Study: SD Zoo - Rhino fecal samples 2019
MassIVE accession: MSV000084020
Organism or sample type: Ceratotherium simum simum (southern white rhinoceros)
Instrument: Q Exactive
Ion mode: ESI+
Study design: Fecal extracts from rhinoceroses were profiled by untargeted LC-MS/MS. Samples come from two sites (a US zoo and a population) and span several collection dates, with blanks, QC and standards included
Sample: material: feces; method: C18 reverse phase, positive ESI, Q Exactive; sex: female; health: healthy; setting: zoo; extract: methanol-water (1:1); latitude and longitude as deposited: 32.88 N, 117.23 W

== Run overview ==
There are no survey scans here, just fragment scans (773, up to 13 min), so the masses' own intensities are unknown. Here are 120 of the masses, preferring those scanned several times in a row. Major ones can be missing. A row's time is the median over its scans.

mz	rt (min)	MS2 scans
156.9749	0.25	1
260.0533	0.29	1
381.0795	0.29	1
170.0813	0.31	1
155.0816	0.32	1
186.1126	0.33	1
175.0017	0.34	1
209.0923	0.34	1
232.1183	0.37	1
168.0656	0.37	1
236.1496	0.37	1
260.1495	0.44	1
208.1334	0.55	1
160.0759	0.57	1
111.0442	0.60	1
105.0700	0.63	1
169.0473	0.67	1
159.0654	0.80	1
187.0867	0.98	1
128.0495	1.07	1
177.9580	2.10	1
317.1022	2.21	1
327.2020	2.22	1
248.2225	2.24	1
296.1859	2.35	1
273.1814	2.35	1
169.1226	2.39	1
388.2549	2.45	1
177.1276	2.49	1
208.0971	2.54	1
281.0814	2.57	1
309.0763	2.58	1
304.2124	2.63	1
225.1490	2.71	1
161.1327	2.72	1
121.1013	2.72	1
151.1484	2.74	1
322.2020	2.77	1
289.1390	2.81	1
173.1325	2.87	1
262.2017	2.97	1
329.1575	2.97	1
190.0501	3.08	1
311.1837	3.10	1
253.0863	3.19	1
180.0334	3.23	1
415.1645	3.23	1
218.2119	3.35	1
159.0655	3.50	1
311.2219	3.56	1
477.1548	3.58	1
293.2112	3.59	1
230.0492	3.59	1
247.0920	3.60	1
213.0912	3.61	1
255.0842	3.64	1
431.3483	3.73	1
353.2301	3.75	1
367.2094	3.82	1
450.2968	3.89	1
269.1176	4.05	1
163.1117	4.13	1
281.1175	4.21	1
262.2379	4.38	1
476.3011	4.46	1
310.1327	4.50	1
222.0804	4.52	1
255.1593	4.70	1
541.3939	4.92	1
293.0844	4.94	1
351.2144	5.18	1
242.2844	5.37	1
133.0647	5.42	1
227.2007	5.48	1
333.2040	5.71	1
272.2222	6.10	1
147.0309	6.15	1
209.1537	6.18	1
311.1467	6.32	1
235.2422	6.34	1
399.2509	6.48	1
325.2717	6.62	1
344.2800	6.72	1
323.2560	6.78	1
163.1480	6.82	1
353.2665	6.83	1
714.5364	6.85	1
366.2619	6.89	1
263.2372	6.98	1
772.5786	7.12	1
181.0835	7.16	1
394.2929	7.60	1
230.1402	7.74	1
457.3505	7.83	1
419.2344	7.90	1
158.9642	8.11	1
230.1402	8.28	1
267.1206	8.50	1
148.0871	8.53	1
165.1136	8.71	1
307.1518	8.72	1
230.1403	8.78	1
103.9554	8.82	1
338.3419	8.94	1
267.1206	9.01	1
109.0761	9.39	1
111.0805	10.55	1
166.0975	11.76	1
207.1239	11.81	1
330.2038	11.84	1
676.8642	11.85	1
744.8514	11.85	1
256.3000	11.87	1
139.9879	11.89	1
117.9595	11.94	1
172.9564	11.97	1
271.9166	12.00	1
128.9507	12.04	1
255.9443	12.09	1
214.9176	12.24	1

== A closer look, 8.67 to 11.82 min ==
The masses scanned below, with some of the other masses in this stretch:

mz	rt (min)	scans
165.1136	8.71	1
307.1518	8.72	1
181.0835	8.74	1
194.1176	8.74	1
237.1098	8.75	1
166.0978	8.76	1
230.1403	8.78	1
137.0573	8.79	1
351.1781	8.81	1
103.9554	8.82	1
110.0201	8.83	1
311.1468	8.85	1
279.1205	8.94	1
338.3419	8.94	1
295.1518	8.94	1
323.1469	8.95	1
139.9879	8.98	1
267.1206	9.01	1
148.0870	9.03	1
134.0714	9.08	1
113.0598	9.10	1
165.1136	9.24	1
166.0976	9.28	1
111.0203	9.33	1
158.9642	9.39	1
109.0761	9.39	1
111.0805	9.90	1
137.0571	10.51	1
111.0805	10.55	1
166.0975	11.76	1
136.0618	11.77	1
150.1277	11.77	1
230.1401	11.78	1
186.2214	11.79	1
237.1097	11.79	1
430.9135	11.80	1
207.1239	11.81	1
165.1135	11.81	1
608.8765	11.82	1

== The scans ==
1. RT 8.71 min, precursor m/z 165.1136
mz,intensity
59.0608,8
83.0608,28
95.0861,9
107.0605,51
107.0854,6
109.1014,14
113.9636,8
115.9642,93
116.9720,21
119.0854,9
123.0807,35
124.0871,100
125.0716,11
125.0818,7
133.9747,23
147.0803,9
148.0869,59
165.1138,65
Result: Tentative composition C8H13N4+.
Peaks: 59.0608 C2H7N2+ (C6H6N2 lost); 83.0608 C4H7N2+ (C4H6N2 lost); 107.0605 C6H7N2+ (C2H6N2 lost); 124.0871 C6H10N3+ (C2H3N lost); 125.0818 C5H9N4+ (C3H4 lost); 148.0869 C8H10N3+ (NH3 lost); 165.1138 C8H13N4+ (precursor)

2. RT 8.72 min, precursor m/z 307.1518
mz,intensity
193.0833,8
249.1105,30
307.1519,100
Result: C15H24NaO5+; most likely C15H24O5 as [M+Na]+. No structure assigned. This scan alone may not settle the call.
Peaks: 193.0833 C9H14NaO3+ (C6H10O2 lost); 249.1105 C12H18NaO4+ (C3H6O lost); 307.1519 C15H24NaO5+ (precursor)

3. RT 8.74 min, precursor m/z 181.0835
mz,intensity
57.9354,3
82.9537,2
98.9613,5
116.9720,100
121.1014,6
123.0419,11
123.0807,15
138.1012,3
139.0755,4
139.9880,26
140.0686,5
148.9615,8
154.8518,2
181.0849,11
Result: Tentative composition C8H14NaO3+. May be an in-source fragment. Some main peaks are unassigned, so the spectrum may be mixed.

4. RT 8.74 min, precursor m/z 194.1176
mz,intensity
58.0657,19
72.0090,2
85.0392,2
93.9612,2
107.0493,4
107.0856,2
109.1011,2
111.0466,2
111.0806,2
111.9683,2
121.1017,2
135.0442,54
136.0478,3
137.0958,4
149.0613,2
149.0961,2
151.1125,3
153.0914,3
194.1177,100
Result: [M]+ of C11H16NO2; best candidate, uncertain: (4-carboxyphenyl)methyl-trimethylazanium, C[N+](C)(C)Cc1ccc(C(=O)O)cc1.
Ranked candidates for C11H16NO2 [M]+: 0.56 (4-carboxyphenyl)methyl-trimethylazanium, C[N+](C)(C)Cc1ccc(C(=O)O)cc1; 0.06 (3-carboxyphenyl)methyl-trimethylazanium, C[N+](C)(C)Cc1cccc(C(=O)O)c1; 0.38 other
Peaks: 58.0657 C3H8N+ (C8H8O2 lost); 107.0493 C7H7O+ (C4H9NO lost); 109.1011 C8H13+ (C3H3NO2 lost); 135.0442 C8H7O2+ (C3H9N lost); 137.0958 C9H13O+ (C2H3NO lost); 151.1125 C10H15O+ (HNCO lost); 153.0914 C9H13O2+ (C2H3N lost); 194.1177 C11H16NO2+ (precursor)

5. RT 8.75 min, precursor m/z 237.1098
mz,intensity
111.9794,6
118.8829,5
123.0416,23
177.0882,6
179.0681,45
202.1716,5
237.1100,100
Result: Tentative composition C11H18NaO4+.
Peaks: 123.0416 C5H8NaO2+ (C6H10O2 lost); 177.0882 C9H14NaO2+ (C2H4O2 lost); 179.0681 C8H12NaO3+ (C3H6O lost); 237.1100 C11H18NaO4+ (precursor)

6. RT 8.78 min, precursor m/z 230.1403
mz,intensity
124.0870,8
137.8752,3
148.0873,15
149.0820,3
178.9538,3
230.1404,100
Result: Tentative composition C12H16N5+.
Peaks: 124.0870 C6H10N3+ (C6H6N2 lost); 148.0873 C8H10N3+ (C4H6N2 lost); 149.0820 C7H9N4+ (C5H7N lost); 230.1404 C12H16N5+ (precursor)

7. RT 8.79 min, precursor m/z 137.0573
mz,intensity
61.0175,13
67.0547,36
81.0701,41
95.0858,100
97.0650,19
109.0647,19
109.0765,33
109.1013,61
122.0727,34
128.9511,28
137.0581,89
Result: Tentative composition C6H10NaO2+. May be an in-source fragment.

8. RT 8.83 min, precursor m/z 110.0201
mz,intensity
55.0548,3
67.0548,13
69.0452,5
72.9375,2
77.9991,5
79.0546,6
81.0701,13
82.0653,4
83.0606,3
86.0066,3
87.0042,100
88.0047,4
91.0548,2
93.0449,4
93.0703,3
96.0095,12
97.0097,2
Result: Unassigned.

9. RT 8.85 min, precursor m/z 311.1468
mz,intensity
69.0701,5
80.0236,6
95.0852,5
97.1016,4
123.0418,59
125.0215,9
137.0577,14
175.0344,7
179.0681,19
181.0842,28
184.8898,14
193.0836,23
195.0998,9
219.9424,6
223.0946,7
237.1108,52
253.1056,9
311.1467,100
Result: C14H24NaO6+; most likely C14H24O6 as [M+Na]+. No structure assigned.
Peaks: 69.0701 C5H9+; 95.0852 C7H11+; 97.1016 C7H13+; 123.0418 C5H8NaO2+ (C9H16O4 lost); 125.0215 C4H6NaO3+ (C10H18O3 lost); 137.0577 C6H10NaO2+ (C8H14O4 lost); 179.0681 C8H12NaO3+ (C6H12O3 lost); 181.0842 C8H14NaO3+ (C6H10O3 lost); 193.0836 C9H14NaO3+ (C5H10O3 lost); 195.0998 C9H16NaO3+ (C5H8O3 lost); 223.0946 C10H16NaO4+ (C4H8O2 lost); 237.1108 C11H18NaO4+ (C3H6O2 lost); 253.1056 C11H18NaO5+ (C3H6O lost); 311.1467 C14H24NaO6+ (precursor)

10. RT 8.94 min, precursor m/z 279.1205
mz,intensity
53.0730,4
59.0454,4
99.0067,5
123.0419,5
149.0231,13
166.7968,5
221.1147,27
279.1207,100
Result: Tentative composition C13H20NaO5+. This scan alone may not settle the call.
Peaks: 123.0419 C5H8NaO2+ (C8H12O3 lost); 149.0231 C8H5O3+; 221.1147 C11H18NaO3+ (C2H2O2 lost); 279.1207 C13H20NaO5+ (precursor)

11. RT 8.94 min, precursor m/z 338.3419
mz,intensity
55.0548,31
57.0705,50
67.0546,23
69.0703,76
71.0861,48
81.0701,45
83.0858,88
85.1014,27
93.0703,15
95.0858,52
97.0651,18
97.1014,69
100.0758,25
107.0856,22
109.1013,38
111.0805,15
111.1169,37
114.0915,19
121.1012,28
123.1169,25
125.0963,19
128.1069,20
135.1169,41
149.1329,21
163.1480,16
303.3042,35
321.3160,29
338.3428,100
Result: C22H44NO+; most likely C22H43NO as [M+H]+. No structure assigned. Class: Fatty Acyls.
Peaks: 55.0548 C4H7+; 57.0705 C4H9+; 67.0546 C5H7+; 69.0703 C5H9+; 71.0861 C5H11+; 81.0701 C6H9+; 83.0858 C6H11+; 85.1014 C6H13+; 93.0703 C7H9+; 95.0858 C7H11+; 97.0651 C6H9O+; 97.1014 C7H13+; 100.0758 C5H10NO+; 107.0856 C8H11+; 109.1013 C8H13+; 111.0805 C7H11O+; 111.1169 C8H15+; 114.0915 C6H12NO+; 121.1012 C9H13+; 123.1169 C9H15+; 125.0963 C8H13O+; 128.1069 C7H14NO+; 135.1169 C10H15+; 149.1329 C11H17+; 163.1480 C12H19+; 303.3042 C22H39+ (H2O + NH3 lost); 321.3160 C22H41O+ (NH3 lost); 338.3428 C22H44NO+ (precursor)

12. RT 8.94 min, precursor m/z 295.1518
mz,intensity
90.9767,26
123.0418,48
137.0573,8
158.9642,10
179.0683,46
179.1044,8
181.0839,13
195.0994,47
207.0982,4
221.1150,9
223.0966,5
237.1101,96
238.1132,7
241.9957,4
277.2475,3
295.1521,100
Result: C14H24NaO5+; most likely C14H24O5 as [M+Na]+. No structure assigned.
Ranked candidates for C14H24O5 [M+Na]+: 0.10 CC(CC1COC(C)(C)O1)C1OC(C)(C)OC1C=O; 0.05 CC=CC1OC(C)(C)OC1C(O)C1COC(C)(C)O1; 0.85 other
Peaks: 123.0418 C5H8NaO2+ (C9H16O3 lost); 137.0573 C6H10NaO2+ (C8H14O3 lost); 179.0683 C8H12NaO3+ (C6H12O2 lost); 179.1044 C9H16NaO2+ (C5H8O3 lost); 181.0839 C8H14NaO3+ (C6H10O2 lost); 195.0994 C9H16NaO3+ (C5H8O2 lost); 221.1150 C11H18NaO3+ (C3H6O2 lost); 237.1101 C11H18NaO4+ (C3H6O lost); 295.1521 C14H24NaO5+ (precursor)

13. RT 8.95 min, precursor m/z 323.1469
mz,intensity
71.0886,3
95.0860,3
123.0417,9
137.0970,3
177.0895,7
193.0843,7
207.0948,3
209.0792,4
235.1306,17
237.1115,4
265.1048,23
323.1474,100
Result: C15H24NaO6+; most likely C15H24O6 as [M+Na]+. No structure assigned.
Peaks: 95.0860 C7H11+; 123.0417 C5H8NaO2+; 137.0970 C9H13O+ (C6H11NaO5 lost); 177.0895 C9H14NaO2+ (C6H10O4 lost); 193.0843 C9H14NaO3+ (C6H10O3 lost); 209.0792 C9H14NaO4+ (C6H10O2 lost); 235.1306 C12H20NaO3+ (C3H4O3 lost); 237.1115 C13H17O4+; 265.1048 C12H18NaO5+ (C3H6O lost); 323.1474 C15H24NaO6+ (precursor)

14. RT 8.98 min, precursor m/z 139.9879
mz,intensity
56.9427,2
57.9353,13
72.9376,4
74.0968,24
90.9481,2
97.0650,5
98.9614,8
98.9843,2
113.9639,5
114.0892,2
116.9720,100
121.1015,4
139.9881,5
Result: Likely inorganic or metal-containing ion.

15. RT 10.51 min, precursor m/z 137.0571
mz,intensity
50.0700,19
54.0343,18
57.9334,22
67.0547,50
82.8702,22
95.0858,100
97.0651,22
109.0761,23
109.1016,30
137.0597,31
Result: Tentative composition C6H10NaO2+. May be an in-source fragment.

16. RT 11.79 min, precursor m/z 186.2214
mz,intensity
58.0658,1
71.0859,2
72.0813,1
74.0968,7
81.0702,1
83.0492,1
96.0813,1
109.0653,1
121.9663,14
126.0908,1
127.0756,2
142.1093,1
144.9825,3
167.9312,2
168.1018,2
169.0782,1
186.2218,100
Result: The ion is C12H28N+. This scan alone may not settle the call.

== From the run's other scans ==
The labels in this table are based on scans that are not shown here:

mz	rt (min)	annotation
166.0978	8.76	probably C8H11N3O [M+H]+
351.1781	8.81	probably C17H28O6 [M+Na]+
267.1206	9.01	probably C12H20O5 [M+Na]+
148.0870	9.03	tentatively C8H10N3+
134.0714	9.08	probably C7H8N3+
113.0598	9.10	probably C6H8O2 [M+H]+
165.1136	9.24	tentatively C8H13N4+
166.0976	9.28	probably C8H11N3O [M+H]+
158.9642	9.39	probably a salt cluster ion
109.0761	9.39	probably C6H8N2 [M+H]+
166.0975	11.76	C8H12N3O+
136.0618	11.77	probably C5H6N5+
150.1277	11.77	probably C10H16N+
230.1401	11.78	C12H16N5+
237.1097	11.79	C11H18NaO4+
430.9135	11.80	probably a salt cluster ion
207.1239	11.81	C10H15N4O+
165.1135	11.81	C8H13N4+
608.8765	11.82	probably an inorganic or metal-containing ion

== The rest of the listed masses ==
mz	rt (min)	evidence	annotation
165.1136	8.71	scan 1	tentatively C8H13N4+
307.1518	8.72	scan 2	probably C15H24O5 [M+Na]+
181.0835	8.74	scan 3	tentatively C8H14NaO3+ (the spectrum may be mixed)
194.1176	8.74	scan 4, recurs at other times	tentatively (4-carboxyphenyl)methyl-trimethylazanium, C11H16NO2 [M]+, usually a lab contaminant (perhaps background, or a peak's tail)
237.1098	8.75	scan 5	tentatively C11H18NaO4+
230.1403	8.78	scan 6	tentatively C12H16N5+
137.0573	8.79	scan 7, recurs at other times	tentatively C6H10NaO2+ (perhaps background, or a peak's tail)
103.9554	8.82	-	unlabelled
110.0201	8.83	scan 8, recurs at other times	unlabelled (perhaps background, or a peak's tail)
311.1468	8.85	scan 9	probably C14H24O6 [M+Na]+
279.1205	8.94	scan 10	tentatively C13H20NaO5+
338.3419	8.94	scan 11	probably C22H43NO [M+H]+
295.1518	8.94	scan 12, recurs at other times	probably C14H24O5 [M+Na]+ (perhaps background, or a peak's tail)
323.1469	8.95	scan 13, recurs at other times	probably C15H24O6 [M+Na]+ (perhaps background, or a peak's tail)
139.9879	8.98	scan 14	probably an inorganic or metal-containing ion
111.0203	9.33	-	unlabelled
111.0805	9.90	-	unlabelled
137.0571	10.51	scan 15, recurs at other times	tentatively C6H10NaO2+ (perhaps background, or a peak's tail)
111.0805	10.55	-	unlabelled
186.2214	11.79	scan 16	probably C12H28N+